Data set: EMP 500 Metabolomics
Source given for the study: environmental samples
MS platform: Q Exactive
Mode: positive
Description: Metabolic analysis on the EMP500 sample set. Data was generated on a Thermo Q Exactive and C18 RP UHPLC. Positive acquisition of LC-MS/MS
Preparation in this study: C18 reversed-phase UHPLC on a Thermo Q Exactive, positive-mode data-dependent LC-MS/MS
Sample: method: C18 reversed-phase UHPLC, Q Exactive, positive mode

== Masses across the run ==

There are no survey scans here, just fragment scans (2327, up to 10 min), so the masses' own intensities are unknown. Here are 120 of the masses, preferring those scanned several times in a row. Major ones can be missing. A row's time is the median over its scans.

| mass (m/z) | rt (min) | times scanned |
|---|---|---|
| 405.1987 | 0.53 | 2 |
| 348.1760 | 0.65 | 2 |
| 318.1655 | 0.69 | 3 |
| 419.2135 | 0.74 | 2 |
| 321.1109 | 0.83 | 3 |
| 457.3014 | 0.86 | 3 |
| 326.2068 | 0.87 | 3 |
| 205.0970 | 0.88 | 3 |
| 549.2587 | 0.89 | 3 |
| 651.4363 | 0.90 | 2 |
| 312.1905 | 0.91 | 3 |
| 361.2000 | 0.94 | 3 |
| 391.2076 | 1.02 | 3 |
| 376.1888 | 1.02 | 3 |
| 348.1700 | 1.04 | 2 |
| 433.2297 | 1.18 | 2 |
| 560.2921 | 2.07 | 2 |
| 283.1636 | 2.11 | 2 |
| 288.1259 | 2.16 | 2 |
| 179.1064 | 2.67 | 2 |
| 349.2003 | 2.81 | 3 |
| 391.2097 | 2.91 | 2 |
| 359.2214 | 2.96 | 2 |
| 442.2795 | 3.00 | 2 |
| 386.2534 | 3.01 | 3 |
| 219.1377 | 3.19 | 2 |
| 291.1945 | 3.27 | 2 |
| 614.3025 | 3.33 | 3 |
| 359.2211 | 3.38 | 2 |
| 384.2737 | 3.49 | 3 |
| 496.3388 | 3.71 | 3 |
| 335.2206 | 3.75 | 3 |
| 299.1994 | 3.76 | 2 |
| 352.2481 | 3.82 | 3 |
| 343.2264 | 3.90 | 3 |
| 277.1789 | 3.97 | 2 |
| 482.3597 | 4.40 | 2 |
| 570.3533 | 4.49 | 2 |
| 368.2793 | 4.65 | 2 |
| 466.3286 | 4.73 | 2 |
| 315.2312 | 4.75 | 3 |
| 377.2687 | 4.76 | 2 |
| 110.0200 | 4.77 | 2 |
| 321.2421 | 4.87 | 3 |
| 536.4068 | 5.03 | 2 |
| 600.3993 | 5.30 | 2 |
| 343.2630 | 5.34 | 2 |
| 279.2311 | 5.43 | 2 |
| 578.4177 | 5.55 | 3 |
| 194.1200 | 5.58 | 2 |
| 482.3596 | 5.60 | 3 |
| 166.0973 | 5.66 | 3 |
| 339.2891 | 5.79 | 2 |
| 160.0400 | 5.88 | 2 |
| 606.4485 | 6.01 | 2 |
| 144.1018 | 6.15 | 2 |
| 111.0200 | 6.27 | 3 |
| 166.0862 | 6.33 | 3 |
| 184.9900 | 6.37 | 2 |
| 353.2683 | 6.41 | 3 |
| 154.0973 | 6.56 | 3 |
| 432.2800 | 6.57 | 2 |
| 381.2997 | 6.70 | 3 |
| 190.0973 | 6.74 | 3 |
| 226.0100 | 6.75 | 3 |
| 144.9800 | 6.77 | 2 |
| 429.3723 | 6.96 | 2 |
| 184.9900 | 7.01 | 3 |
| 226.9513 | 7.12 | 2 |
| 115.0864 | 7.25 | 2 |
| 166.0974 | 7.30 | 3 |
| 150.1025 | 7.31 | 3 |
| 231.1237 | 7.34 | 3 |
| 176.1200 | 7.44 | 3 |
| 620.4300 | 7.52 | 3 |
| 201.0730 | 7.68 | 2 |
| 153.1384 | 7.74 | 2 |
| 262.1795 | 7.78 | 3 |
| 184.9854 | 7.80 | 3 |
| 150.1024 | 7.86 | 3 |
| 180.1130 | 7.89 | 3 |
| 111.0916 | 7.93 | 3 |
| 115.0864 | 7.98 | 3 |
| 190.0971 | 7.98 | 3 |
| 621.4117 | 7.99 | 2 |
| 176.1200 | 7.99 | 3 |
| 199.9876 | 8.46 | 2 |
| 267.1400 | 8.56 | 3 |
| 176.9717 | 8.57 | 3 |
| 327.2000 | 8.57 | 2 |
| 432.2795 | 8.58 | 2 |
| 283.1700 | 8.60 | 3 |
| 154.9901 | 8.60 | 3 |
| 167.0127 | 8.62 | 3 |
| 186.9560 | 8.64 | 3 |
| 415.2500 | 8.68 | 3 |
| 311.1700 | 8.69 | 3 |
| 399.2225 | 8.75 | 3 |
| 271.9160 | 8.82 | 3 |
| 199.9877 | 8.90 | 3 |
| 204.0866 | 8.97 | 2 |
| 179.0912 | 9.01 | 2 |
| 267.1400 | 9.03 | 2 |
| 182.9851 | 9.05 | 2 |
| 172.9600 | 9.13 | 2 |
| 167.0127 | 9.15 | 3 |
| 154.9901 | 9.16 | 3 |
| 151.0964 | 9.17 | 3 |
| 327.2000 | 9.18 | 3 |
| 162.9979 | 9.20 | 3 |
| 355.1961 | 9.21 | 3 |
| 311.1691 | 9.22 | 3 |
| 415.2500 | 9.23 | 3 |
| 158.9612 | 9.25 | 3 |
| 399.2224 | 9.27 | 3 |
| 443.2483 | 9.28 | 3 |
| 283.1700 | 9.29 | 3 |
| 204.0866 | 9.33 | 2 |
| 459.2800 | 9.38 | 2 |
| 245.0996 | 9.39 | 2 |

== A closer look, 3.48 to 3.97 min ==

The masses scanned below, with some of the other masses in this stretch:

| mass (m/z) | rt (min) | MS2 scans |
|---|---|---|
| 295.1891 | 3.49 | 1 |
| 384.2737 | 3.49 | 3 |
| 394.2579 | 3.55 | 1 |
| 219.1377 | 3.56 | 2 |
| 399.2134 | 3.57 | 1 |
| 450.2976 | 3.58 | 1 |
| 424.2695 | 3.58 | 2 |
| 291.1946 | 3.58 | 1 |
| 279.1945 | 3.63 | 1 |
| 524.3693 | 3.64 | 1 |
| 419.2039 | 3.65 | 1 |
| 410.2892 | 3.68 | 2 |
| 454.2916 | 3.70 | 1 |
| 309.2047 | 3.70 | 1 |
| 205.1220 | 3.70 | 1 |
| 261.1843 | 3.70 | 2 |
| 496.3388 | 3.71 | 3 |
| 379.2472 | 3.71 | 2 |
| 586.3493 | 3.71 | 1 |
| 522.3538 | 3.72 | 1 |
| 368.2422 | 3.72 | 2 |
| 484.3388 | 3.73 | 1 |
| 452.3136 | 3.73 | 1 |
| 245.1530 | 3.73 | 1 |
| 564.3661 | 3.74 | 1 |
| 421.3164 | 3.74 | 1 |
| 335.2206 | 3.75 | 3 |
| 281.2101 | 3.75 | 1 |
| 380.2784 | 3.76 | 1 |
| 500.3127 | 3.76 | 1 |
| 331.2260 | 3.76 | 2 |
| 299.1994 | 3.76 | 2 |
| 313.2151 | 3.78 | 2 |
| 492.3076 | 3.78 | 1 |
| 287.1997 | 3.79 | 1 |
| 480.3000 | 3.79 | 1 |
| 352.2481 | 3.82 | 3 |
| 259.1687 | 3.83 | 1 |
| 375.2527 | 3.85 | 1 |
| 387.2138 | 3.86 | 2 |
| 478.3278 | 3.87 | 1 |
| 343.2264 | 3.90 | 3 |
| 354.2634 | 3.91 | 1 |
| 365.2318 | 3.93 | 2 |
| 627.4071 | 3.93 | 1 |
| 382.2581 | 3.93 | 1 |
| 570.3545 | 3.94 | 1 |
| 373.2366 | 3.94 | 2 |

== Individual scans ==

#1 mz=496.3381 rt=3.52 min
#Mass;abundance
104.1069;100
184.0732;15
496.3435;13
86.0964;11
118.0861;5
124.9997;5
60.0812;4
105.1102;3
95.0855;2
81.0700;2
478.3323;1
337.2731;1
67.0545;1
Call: Level 3: C24H51NO7P | [M]+ | LPC 16:0 or isomer.
Peaks:
- m/z 496.3435 precursor
- m/z 184.0732 C5H15NO4P+
- m/z 124.9997 C2H6O4P+
- m/z 104.1069 C5H14NO+
- m/z 86.0964 C5H12N+
- m/z 60.0812 C3H10N+

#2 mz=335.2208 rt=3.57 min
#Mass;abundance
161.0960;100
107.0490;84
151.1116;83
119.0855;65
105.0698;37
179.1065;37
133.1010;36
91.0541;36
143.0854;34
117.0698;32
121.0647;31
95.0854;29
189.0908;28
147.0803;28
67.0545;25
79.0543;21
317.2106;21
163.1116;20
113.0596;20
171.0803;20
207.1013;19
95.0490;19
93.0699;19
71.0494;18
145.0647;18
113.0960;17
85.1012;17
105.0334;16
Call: Ion formula C20H31O4+; adduct and structure open. (p = 1.00).
Peaks:
- m/z 317.2106 C20H29O3+ (loss of H2O)
- m/z 207.1013 C12H15O3+
- m/z 189.0908 C12H13O2+
- m/z 179.1065 C11H15O2+
- m/z 171.0803 C12H11O+
- m/z 163.1116 C11H15O+
- m/z 161.0960 C11H13O+
- m/z 151.1116 C10H15O+
- m/z 147.0803 C10H11O+
- m/z 145.0647 C10H9O+
- m/z 143.0854 C11H11+
- m/z 133.1010 C10H13+
- m/z 121.0647 C8H9O+
- m/z 119.0855 C9H11+
- m/z 117.0698 C9H9+
- m/z 113.0960 C7H13O+
- m/z 113.0596 C6H9O2+
- m/z 107.0490 C7H7O+
- m/z 105.0698 C8H9+
- m/z 105.0334 C7H5O+
- m/z 95.0854 C7H11+
- m/z 95.0490 C6H7O+
- m/z 93.0699 C7H9+
- m/z 91.0541 C7H7+
- m/z 85.1012 C6H13+
- m/z 79.0543 C6H7+
- m/z 71.0494 C4H7O+
- m/z 67.0545 C5H7+

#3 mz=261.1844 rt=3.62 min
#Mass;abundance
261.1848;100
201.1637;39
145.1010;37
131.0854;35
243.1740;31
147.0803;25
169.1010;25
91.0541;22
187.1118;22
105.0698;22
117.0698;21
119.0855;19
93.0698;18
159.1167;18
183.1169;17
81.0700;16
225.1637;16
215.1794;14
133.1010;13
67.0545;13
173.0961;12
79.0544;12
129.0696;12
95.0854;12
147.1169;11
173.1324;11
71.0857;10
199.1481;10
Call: Ion formula C17H25O2+; adduct and structure open. (p = 0.99).
Peaks:
- m/z 261.1848 precursor
- m/z 243.1740 C17H23O+ (loss of H2O)
- m/z 225.1637 C17H21+ (loss of 2 H2O)
- m/z 215.1794 C16H23+ (loss of CH2O2)
- m/z 201.1637 C15H21+ (loss of C2H4O2)
- m/z 199.1481 C15H19+ (loss of C2H6O2)
- m/z 187.1118 C13H15O+ (loss of C4H10O)
- m/z 183.1169 C14H15+
- m/z 173.1324 C13H17+ (loss of C4H8O2)
- m/z 173.0961 C12H13O+ (loss of C5H12O)
- m/z 159.1167 C12H15+
- m/z 147.1169 C11H15+
- m/z 147.0803 C10H11O+
- m/z 145.1010 C11H13+
- m/z 133.1010 C10H13+
- m/z 131.0854 C10H11+
- m/z 129.0696 C10H9+
- m/z 119.0855 C9H11+
- m/z 117.0698 C9H9+
- m/z 105.0698 C8H9+
- m/z 95.0854 C7H11+
- m/z 93.0698 C7H9+
- m/z 91.0541 C7H7+
- m/z 81.0700 C6H9+
- m/z 79.0544 C6H7+
- m/z 71.0857 C5H11+
- m/z 67.0545 C5H7+

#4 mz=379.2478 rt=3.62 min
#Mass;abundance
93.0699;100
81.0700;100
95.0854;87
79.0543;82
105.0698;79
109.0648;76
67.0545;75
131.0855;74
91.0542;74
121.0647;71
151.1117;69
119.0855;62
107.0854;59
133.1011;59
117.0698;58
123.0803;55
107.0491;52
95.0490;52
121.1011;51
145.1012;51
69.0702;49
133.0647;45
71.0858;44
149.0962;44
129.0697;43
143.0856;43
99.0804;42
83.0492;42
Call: Ion C22H35O5+, likely [M+H]+ of C22H34O5; structure open. (p = 0.82). Class: Fatty Acyls.
Peaks:
- m/z 151.1117 C10H15O+
- m/z 149.0962 C10H13O+
- m/z 145.1012 C11H13+
- m/z 143.0856 C11H11+
- m/z 133.1011 C10H13+
- m/z 133.0647 C9H9O+
- m/z 131.0855 C10H11+
- m/z 129.0697 C10H9+
- m/z 123.0803 C8H11O+
- m/z 121.1011 C9H13+
- m/z 121.0647 C8H9O+
- m/z 119.0855 C9H11+
- m/z 117.0698 C9H9+
- m/z 109.0648 C7H9O+
- m/z 107.0854 C8H11+
- m/z 107.0491 C7H7O+
- m/z 105.0698 C8H9+
- m/z 99.0804 C6H11O+
- m/z 95.0854 C7H11+
- m/z 95.0490 C6H7O+
- m/z 93.0699 C7H9+
- m/z 91.0542 C7H7+
- m/z 83.0492 C5H7O+
- m/z 81.0700 C6H9+
- m/z 79.0543 C6H7+
- m/z 71.0858 C5H11+
- m/z 69.0702 C5H9+
- m/z 67.0545 C5H7+

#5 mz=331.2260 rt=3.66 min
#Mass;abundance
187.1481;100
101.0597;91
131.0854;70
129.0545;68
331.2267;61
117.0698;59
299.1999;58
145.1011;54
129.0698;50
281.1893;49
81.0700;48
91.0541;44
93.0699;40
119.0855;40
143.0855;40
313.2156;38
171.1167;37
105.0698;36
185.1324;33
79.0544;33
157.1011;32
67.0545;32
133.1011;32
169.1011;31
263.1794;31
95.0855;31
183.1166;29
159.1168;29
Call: Ion formula C21H31O3+; adduct and structure open. (p = 1.00).
Peaks:
- m/z 331.2267 precursor
- m/z 313.2156 C21H29O2+ (loss of H2O)
- m/z 299.1999 C20H27O2+ (loss of CH4O)
- m/z 281.1893 C20H25O+
- m/z 263.1794 C20H23+
- m/z 187.1481 C14H19+
- m/z 185.1324 C14H17+
- m/z 183.1166 C14H15+
- m/z 171.1167 C13H15+
- m/z 169.1011 C13H13+
- m/z 159.1168 C12H15+
- m/z 157.1011 C12H13+
- m/z 145.1011 C11H13+
- m/z 143.0855 C11H11+
- m/z 133.1011 C10H13+
- m/z 131.0854 C10H11+
- m/z 129.0698 C10H9+
- m/z 129.0545 C6H9O3+
- m/z 119.0855 C9H11+
- m/z 117.0698 C9H9+
- m/z 105.0698 C8H9+
- m/z 101.0597 C5H9O2+
- m/z 95.0855 C7H11+
- m/z 93.0699 C7H9+
- m/z 91.0541 C7H7+
- m/z 81.0700 C6H9+
- m/z 79.0544 C6H7+
- m/z 67.0545 C5H7+

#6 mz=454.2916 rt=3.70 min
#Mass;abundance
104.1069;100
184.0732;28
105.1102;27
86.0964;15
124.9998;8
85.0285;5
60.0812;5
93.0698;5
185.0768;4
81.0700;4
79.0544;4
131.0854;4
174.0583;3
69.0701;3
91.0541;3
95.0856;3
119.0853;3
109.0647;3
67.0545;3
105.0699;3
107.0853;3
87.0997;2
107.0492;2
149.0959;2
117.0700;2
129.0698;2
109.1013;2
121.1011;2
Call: Level 3: C21H44NO7P | [M+H]+ | LPC 13:0 or isomer. The spectrum gives chain length, not branching or attachment site.
Peaks:
- m/z 184.0732 C5H15NO4P+
- m/z 124.9998 C2H6O4P+
- m/z 109.1013 C8H13+
- m/z 104.1069 C5H14NO+
- m/z 95.0856 C7H11+
- m/z 86.0964 C5H12N+
- m/z 81.0700 C6H9+
- m/z 69.0701 C5H9+

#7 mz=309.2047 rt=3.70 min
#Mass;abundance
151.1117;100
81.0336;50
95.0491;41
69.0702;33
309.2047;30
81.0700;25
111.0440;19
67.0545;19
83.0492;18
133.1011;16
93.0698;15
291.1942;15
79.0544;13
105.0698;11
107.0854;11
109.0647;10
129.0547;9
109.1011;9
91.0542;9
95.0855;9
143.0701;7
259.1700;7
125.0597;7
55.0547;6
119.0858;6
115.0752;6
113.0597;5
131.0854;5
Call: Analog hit: FA 18:3;O | [M+H]+ | delta +13.9793 | +O -H2. Likely C18H28O4, observed as [M+H]+. The link is tentative.
Peaks:
- m/z 309.2047 precursor
- m/z 291.1942 C18H27O3+ (loss of H2O)
- m/z 151.1117 C10H15O+
- m/z 133.1011 C10H13+
- m/z 131.0854 C10H11+
- m/z 125.0597 C7H9O2+
- m/z 119.0858 C9H11+
- m/z 113.0597 C6H9O2+
- m/z 111.0440 C6H7O2+
- m/z 109.1011 C8H13+
- m/z 109.0647 C7H9O+
- m/z 107.0854 C8H11+
- m/z 105.0698 C8H9+
- m/z 95.0855 C7H11+
- m/z 95.0491 C6H7O+
- m/z 93.0698 C7H9+
- m/z 91.0542 C7H7+
- m/z 83.0492 C5H7O+
- m/z 81.0700 C6H9+
- m/z 81.0336 C5H5O+
- m/z 79.0544 C6H7+
- m/z 69.0702 C5H9+
- m/z 67.0545 C5H7+
- m/z 55.0547 C4H7+

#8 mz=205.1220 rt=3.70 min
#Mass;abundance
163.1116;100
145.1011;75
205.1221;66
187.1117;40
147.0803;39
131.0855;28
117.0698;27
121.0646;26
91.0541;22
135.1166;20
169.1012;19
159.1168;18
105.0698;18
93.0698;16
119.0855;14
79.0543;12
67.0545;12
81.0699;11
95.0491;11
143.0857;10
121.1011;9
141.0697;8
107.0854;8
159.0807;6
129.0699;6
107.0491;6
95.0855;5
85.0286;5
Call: Ion formula C13H17O2+; adduct and structure open. (p = 1.00).
Peaks:
- m/z 205.1221 precursor
- m/z 187.1117 C13H15O+ (loss of H2O)
- m/z 169.1012 C13H13+ (loss of 2 H2O)
- m/z 163.1116 C11H15O+ (loss of C2H2O)
- m/z 159.1168 C12H15+ (loss of CH2O2)
- m/z 159.0807 C11H11O+ (loss of C2H6O)
- m/z 147.0803 C10H11O+ (loss of C3H6O)
- m/z 145.1011 C11H13+ (loss of C2H4O2)
- m/z 143.0857 C11H11+ (loss of C2H6O2)
- m/z 141.0697 C11H9+
- m/z 135.1166 C10H15+ (loss of C3H2O2)
- m/z 131.0855 C10H11+ (loss of C3H6O2)
- m/z 129.0699 C10H9+ (loss of C3H8O2)
- m/z 121.1011 C9H13+ (loss of C4H4O2)
- m/z 121.0646 C8H9O+ (loss of C5H8O)
- m/z 119.0855 C9H11+ (loss of C4H6O2)
- m/z 117.0698 C9H9+ (loss of C4H8O2)
- m/z 107.0854 C8H11+ (loss of C5H6O2)
- m/z 107.0491 C7H7O+ (loss of C6H10O)
- m/z 105.0698 C8H9+
- m/z 95.0855 C7H11+
- m/z 95.0491 C6H7O+
- m/z 93.0698 C7H9+
- m/z 91.0541 C7H7+
- m/z 85.0286 C4H5O2+
- m/z 81.0699 C6H9+
- m/z 79.0543 C6H7+
- m/z 67.0545 C5H7+

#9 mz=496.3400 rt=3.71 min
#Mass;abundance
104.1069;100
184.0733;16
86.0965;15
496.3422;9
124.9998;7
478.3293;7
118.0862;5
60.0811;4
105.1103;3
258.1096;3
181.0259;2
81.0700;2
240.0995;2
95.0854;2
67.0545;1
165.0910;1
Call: C24H50NO7P, [M+H]+: LPC 16:0 or an isomer (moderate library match).
Peaks:
- m/z 496.3422 precursor
- m/z 478.3293 C24H49NO6P+ (loss of H2O)
- m/z 258.1096 C8H21NO6P+
- m/z 184.0733 C5H15NO4P+
- m/z 124.9998 C2H6O4P+
- m/z 104.1069 C5H14NO+
- m/z 86.0965 C5H12N+
- m/z 60.0811 C3H10N+

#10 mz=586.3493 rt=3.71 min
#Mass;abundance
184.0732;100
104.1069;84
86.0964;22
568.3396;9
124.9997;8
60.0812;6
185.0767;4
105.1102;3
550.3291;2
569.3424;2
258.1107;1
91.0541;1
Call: [M+H]+ of PC 22:4, C30H52NO8P. (p = 0.96).
Peaks:
- m/z 568.3396 C30H51NO7P+ (loss of H2O)
- m/z 184.0732 C5H15NO4P+
- m/z 124.9997 C2H6O4P+
- m/z 104.1069 C5H14NO+
- m/z 86.0964 C5H12N+
- m/z 60.0812 C3H10N+

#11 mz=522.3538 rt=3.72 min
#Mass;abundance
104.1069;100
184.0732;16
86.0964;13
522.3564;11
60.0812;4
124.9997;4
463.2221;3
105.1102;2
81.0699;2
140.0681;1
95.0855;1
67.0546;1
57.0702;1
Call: Ion formula C26H53NO7P+; adduct and structure open. (p = 1.00).
Peaks:
- m/z 522.3564 precursor
- m/z 184.0732 C5H15NO4P+
- m/z 104.1069 C5H14NO+
- m/z 86.0964 C5H12N+

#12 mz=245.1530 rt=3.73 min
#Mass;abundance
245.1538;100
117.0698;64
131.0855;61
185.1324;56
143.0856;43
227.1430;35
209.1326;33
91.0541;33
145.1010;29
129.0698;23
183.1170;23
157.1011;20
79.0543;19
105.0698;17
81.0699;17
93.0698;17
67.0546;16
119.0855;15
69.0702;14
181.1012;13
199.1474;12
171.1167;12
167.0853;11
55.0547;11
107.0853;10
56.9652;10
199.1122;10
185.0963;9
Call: Ion formula C16H21O2+; adduct and structure open. (p = 1.00).
Peaks:
- m/z 245.1538 precursor
- m/z 227.1430 C16H19O+ (loss of H2O)
- m/z 209.1326 C16H17+ (loss of 2 H2O)
- m/z 199.1474 C15H19+ (loss of CH2O2)
- m/z 199.1122 C14H15O+ (loss of C2H6O)
- m/z 185.1324 C14H17+ (loss of C2H4O2)
- m/z 185.0963 C13H13O+ (loss of C3H8O)
- m/z 183.1170 C14H15+ (loss of C2H6O2)
- m/z 181.1012 C14H13+
- m/z 171.1167 C13H15+ (loss of C3H6O2)
- m/z 167.0853 C13H11+
- m/z 157.1011 C12H13+ (loss of C4H8O2)
- m/z 145.1010 C11H13+
- m/z 143.0856 C11H11+
- m/z 131.0855 C10H11+
- m/z 129.0698 C10H9+
- m/z 119.0855 C9H11+
- m/z 117.0698 C9H9+
- m/z 107.0853 C8H11+
- m/z 105.0698 C8H9+
- m/z 93.0698 C7H9+
- m/z 91.0541 C7H7+
- m/z 81.0699 C6H9+
- m/z 79.0543 C6H7+
- m/z 69.0702 C5H9+
- m/z 67.0546 C5H7+
- m/z 55.0547 C4H7+

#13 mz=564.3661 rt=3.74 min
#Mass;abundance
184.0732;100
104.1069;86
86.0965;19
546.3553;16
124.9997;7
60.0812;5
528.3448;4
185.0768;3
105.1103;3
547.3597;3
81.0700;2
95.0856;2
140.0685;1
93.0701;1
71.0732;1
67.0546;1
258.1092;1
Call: [M+H]+ of PC 20:1, C28H54NO8P. (p = 0.96).
Peaks:
- m/z 546.3553 C28H53NO7P+ (loss of H2O)
- m/z 184.0732 C5H15NO4P+
- m/z 124.9997 C2H6O4P+
- m/z 104.1069 C5H14NO+
- m/z 86.0965 C5H12N+
- m/z 60.0812 C3H10N+

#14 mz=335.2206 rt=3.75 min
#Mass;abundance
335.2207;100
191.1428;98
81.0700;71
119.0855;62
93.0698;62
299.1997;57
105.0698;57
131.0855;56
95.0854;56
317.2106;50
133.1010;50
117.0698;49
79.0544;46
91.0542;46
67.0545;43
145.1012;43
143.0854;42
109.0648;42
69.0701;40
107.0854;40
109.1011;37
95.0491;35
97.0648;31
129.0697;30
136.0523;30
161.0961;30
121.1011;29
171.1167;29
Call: Ion C20H31O4+, likely [M+H]+ of C20H30O4; structure open. (p = 0.79).
Peaks:
- m/z 335.2207 precursor
- m/z 317.2106 C20H29O3+ (loss of H2O)
- m/z 299.1997 C20H27O2+ (loss of 2 H2O)
- m/z 191.1428 C13H19O+
- m/z 171.1167 C13H15+
- m/z 161.0961 C11H13O+
- m/z 145.1012 C11H13+
- m/z 143.0854 C11H11+
- m/z 136.0523 C8H8O2+•
- m/z 133.1010 C10H13+
- m/z 131.0855 C10H11+
- m/z 129.0697 C10H9+
- m/z 121.1011 C9H13+
- m/z 119.0855 C9H11+
- m/z 117.0698 C9H9+
- m/z 109.1011 C8H13+
- m/z 109.0648 C7H9O+
- m/z 107.0854 C8H11+
- m/z 105.0698 C8H9+
- m/z 97.0648 C6H9O+
- m/z 95.0854 C7H11+
- m/z 95.0491 C6H7O+
- m/z 93.0698 C7H9+
- m/z 91.0542 C7H7+
- m/z 81.0700 C6H9+
- m/z 79.0544 C6H7+
- m/z 69.0701 C5H9+
- m/z 67.0545 C5H7+

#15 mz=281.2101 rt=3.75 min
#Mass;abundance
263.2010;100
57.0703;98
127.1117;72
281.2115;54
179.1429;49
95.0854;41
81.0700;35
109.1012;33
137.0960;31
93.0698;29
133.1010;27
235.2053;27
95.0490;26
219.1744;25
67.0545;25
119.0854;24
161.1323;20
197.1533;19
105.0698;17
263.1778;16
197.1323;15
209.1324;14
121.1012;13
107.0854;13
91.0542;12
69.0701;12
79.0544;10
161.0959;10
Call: Ion formula C17H29O3+; adduct and structure open. (p = 1.00).
Peaks:
- m/z 281.2115 precursor
- m/z 263.2010 C17H27O2+ (loss of H2O)
- m/z 235.2053 C16H27O+ (loss of CH2O2)
- m/z 219.1744 C15H23O+ (loss of C2H6O2)
- m/z 197.1533 C12H21O2+ (loss of C5H8O)
- m/z 197.1323 C15H17+
- m/z 179.1429 C12H19O+
- m/z 161.1323 C12H17+
- m/z 137.0960 C9H13O+
- m/z 133.1010 C10H13+
- m/z 127.1117 C8H15O+
- m/z 121.1012 C9H13+
- m/z 119.0854 C9H11+
- m/z 109.1012 C8H13+
- m/z 107.0854 C8H11+
- m/z 105.0698 C8H9+
- m/z 95.0854 C7H11+
- m/z 95.0490 C6H7O+
- m/z 93.0698 C7H9+
- m/z 91.0542 C7H7+
- m/z 81.0700 C6H9+
- m/z 79.0544 C6H7+
- m/z 69.0701 C5H9+
- m/z 67.0545 C5H7+
- m/z 57.0703 C4H9+

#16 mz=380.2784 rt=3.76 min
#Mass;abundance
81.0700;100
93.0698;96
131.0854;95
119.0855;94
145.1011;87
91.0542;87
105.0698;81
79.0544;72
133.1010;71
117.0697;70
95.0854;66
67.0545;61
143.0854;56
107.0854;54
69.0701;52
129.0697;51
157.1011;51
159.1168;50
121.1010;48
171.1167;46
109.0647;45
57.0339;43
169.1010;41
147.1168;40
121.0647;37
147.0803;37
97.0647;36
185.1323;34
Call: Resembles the [M+NH4]+ spectrum of 7-hydroxy-1,4a-dimethyl-9-oxo-7-propan-2-yl-2,3,4,4b,5,6,10,10a-octahydrophenanthrene-1-carboxylic acid (CC(C)C1(O)C=C2C(=O)CC3C(C)(C(=O)O)CCCC3(C)C2CC1, m/z 352.2482); the precursor differs by +C2H4. So [M+NH4]+ of C22H34O4. Treat the relationship as a lead only.
Peaks:
- m/z 185.1323 C14H17+
- m/z 171.1167 C13H15+
- m/z 169.1010 C13H13+
- m/z 159.1168 C12H15+
- m/z 157.1011 C12H13+
- m/z 147.1168 C11H15+
- m/z 147.0803 C10H11O+
- m/z 145.1011 C11H13+
- m/z 143.0854 C11H11+
- m/z 133.1010 C10H13+
- m/z 131.0854 C10H11+
- m/z 129.0697 C10H9+
- m/z 121.1010 C9H13+
- m/z 121.0647 C8H9O+
- m/z 119.0855 C9H11+
- m/z 117.0697 C9H9+
- m/z 109.0647 C7H9O+
- m/z 107.0854 C8H11+
- m/z 105.0698 C8H9+
- m/z 97.0647 C6H9O+
- m/z 95.0854 C7H11+
- m/z 93.0698 C7H9+
- m/z 91.0542 C7H7+
- m/z 81.0700 C6H9+
- m/z 79.0544 C6H7+
- m/z 69.0701 C5H9+
- m/z 67.0545 C5H7+

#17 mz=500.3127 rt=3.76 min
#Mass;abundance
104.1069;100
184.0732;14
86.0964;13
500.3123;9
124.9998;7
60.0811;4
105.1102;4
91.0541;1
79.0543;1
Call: Ion formula C26H47NO6P+; adduct and structure open. (p = 0.97).
Peaks:
- m/z 500.3123 precursor
- m/z 184.0732 C5H15NO4P+
- m/z 124.9998 C2H6O4P+
- m/z 104.1069 C5H14NO+
- m/z 86.0964 C5H12N+
- m/z 60.0811 C3H10N+

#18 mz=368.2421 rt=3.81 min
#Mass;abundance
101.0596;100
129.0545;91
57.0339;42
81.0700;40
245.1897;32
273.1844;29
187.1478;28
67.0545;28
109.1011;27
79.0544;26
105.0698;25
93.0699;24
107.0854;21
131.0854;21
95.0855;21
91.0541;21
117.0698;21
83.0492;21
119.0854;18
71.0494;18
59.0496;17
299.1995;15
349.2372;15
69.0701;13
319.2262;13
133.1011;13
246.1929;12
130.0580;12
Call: Ion C20H34NO5+, likely [M+NH4]+ of C20H30O5; structure open. (p = 0.92).
Peaks:
- m/z 273.1844 C18H25O2+
- m/z 245.1897 C17H25O+
- m/z 187.1478 C14H19+
- m/z 133.1011 C10H13+
- m/z 131.0854 C10H11+
- m/z 129.0545 C6H9O3+
- m/z 119.0854 C9H11+
- m/z 117.0698 C9H9+
- m/z 109.1011 C8H13+
- m/z 107.0854 C8H11+
- m/z 105.0698 C8H9+
- m/z 101.0596 C5H9O2+
- m/z 95.0855 C7H11+
- m/z 93.0699 C7H9+
- m/z 91.0541 C7H7+
- m/z 83.0492 C5H7O+
- m/z 81.0700 C6H9+
- m/z 79.0544 C6H7+
- m/z 71.0494 C4H7O+
- m/z 69.0701 C5H9+
- m/z 67.0545 C5H7+
- m/z 59.0496 C3H7O+
- m/z 57.0339 C3H5O+

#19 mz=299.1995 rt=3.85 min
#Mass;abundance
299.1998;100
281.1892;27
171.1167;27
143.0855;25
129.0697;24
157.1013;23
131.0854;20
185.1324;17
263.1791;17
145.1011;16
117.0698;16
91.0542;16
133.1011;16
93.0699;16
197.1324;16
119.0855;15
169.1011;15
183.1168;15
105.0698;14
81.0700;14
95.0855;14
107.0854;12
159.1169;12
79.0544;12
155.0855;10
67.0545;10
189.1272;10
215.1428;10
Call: Ion formula C20H27O2+; adduct and structure open. (p = 1.00).
Peaks:
- m/z 299.1998 precursor
- m/z 281.1892 C20H25O+ (loss of H2O)
- m/z 263.1791 C20H23+ (loss of 2 H2O)
- m/z 215.1428 C15H19O+ (loss of C5H8O)
- m/z 197.1324 C15H17+
- m/z 189.1272 C13H17O+
- m/z 185.1324 C14H17+
- m/z 183.1168 C14H15+
- m/z 171.1167 C13H15+
- m/z 169.1011 C13H13+
- m/z 159.1169 C12H15+
- m/z 157.1013 C12H13+
- m/z 155.0855 C12H11+
- m/z 145.1011 C11H13+
- m/z 143.0855 C11H11+
- m/z 133.1011 C10H13+
- m/z 131.0854 C10H11+
- m/z 129.0697 C10H9+
- m/z 119.0855 C9H11+
- m/z 117.0698 C9H9+
- m/z 107.0854 C8H11+
- m/z 105.0698 C8H9+
- m/z 95.0855 C7H11+
- m/z 93.0699 C7H9+
- m/z 91.0542 C7H7+
- m/z 81.0700 C6H9+
- m/z 79.0544 C6H7+
- m/z 67.0545 C5H7+

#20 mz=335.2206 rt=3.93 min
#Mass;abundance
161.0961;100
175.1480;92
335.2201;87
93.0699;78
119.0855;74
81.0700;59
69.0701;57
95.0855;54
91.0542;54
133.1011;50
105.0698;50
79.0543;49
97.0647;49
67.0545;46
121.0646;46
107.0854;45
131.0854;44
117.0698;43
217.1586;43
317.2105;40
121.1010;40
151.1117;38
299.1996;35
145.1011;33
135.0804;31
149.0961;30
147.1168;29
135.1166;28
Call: Best ion formula, uncertain: C20H31O4+. (p = 0.78).
Peaks:
- m/z 335.2201 precursor
- m/z 317.2105 C20H29O3+ (loss of H2O)
- m/z 299.1996 C20H27O2+ (loss of 2 H2O)
- m/z 217.1586 C15H21O+
- m/z 175.1480 C13H19+
- m/z 161.0961 C11H13O+
- m/z 151.1117 C10H15O+
- m/z 149.0961 C10H13O+
- m/z 147.1168 C11H15+
- m/z 145.1011 C11H13+
- m/z 135.1166 C10H15+
- m/z 135.0804 C9H11O+
- m/z 133.1011 C10H13+
- m/z 131.0854 C10H11+
- m/z 121.1010 C9H13+
- m/z 121.0646 C8H9O+
- m/z 119.0855 C9H11+
- m/z 117.0698 C9H9+
- m/z 107.0854 C8H11+
- m/z 105.0698 C8H9+
- m/z 97.0647 C6H9O+
- m/z 95.0855 C7H11+
- m/z 93.0699 C7H9+
- m/z 91.0542 C7H7+
- m/z 81.0700 C6H9+
- m/z 79.0543 C6H7+
- m/z 69.0701 C5H9+
- m/z 67.0545 C5H7+

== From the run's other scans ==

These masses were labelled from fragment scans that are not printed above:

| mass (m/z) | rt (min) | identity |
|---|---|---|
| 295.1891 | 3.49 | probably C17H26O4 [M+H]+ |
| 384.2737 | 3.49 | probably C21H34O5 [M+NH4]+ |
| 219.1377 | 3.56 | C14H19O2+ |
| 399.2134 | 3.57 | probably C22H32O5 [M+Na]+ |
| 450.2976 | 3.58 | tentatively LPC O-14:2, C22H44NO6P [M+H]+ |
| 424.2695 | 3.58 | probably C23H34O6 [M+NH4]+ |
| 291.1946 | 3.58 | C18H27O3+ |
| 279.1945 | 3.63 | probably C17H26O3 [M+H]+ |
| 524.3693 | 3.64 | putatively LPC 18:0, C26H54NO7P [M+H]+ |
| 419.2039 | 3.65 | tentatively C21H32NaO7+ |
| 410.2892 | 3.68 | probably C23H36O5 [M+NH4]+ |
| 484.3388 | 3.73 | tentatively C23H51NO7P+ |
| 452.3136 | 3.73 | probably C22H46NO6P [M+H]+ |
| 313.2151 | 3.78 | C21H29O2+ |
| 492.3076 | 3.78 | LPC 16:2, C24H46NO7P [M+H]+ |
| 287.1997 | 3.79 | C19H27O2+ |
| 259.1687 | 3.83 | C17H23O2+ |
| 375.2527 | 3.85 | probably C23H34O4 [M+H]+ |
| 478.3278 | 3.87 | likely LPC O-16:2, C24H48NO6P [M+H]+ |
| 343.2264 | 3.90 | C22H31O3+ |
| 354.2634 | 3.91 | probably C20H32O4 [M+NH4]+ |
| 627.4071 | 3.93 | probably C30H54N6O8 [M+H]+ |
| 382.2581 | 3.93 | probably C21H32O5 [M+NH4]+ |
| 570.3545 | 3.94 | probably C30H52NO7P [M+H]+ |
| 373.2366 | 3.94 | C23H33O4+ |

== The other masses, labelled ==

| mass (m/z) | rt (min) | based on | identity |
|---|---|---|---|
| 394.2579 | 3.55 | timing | probably [M+NH4]+ of the molecule that gives 399.2134 (C22H32O5) |
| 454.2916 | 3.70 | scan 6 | tentatively LPC 13:0 or an isomer, C21H44NO7P [M+H]+, often an added standard |
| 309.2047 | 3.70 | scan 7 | probably C18H28O4 [M+H]+ |
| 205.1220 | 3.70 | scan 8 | C13H17O2+ |
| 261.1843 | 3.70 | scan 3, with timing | probably [M+H-H2O]+ of the molecule that gives 279.1945 (C17H26O3) |
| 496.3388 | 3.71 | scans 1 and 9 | tentatively LPC 16:0 or an isomer, C24H51NO7P [M]+ |
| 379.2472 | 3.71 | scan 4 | probably C22H34O5 [M+H]+ |
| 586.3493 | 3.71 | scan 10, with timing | PC 22:4, C30H52NO8P [M+H]+, though it may just be [M+Na]+ of the molecule that gives 564.3661 (PC 20:1) |
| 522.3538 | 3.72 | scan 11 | C26H53NO7P+ |
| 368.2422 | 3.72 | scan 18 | probably C20H30O5 [M+NH4]+ |
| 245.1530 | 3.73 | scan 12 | C16H21O2+ |
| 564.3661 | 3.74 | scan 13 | PC 20:1, C28H54NO8P [M+H]+ |
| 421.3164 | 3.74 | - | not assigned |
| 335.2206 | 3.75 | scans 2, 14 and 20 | probably C20H30O4 [M+H]+ |
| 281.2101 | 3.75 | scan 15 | C17H29O3+ |
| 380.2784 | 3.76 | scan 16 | probably C22H34O4 [M+NH4]+ |
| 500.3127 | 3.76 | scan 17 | C26H47NO6P+ |
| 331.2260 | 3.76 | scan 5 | C21H31O3+ |
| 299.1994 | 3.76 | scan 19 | C20H27O2+ |
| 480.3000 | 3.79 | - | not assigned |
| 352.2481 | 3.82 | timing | probably [M+NH4]+ of the molecule that gives 335.2206 (C20H30O4) |
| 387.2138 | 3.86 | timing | probably [M+Na]+ of the molecule that gives 382.2581 (C21H32O5) |
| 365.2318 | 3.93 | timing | probably [M+H]+ of the molecule that gives 382.2581 (C21H32O5) |

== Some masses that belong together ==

- At 3.57 min, 2 masses probably come from one molecule, C22H32O5: 399.2134 [M+Na]+ and 394.2579 [M+NH4]+.
- At 3.63 min, 2 masses probably come from one molecule, C17H26O3: 279.1945 [M+H]+ and 261.1843 [M+H-H2O]+.
- At 3.75 min, 2 masses probably come from one molecule, C20H30O4: 335.2206 [M+H]+ and 352.2481 [M+NH4]+.
- At 3.93 min, 3 masses probably come from one molecule, C21H32O5: 382.2581 [M+NH4]+, 365.2318 [M+H]+ and 387.2138 [M+Na]+.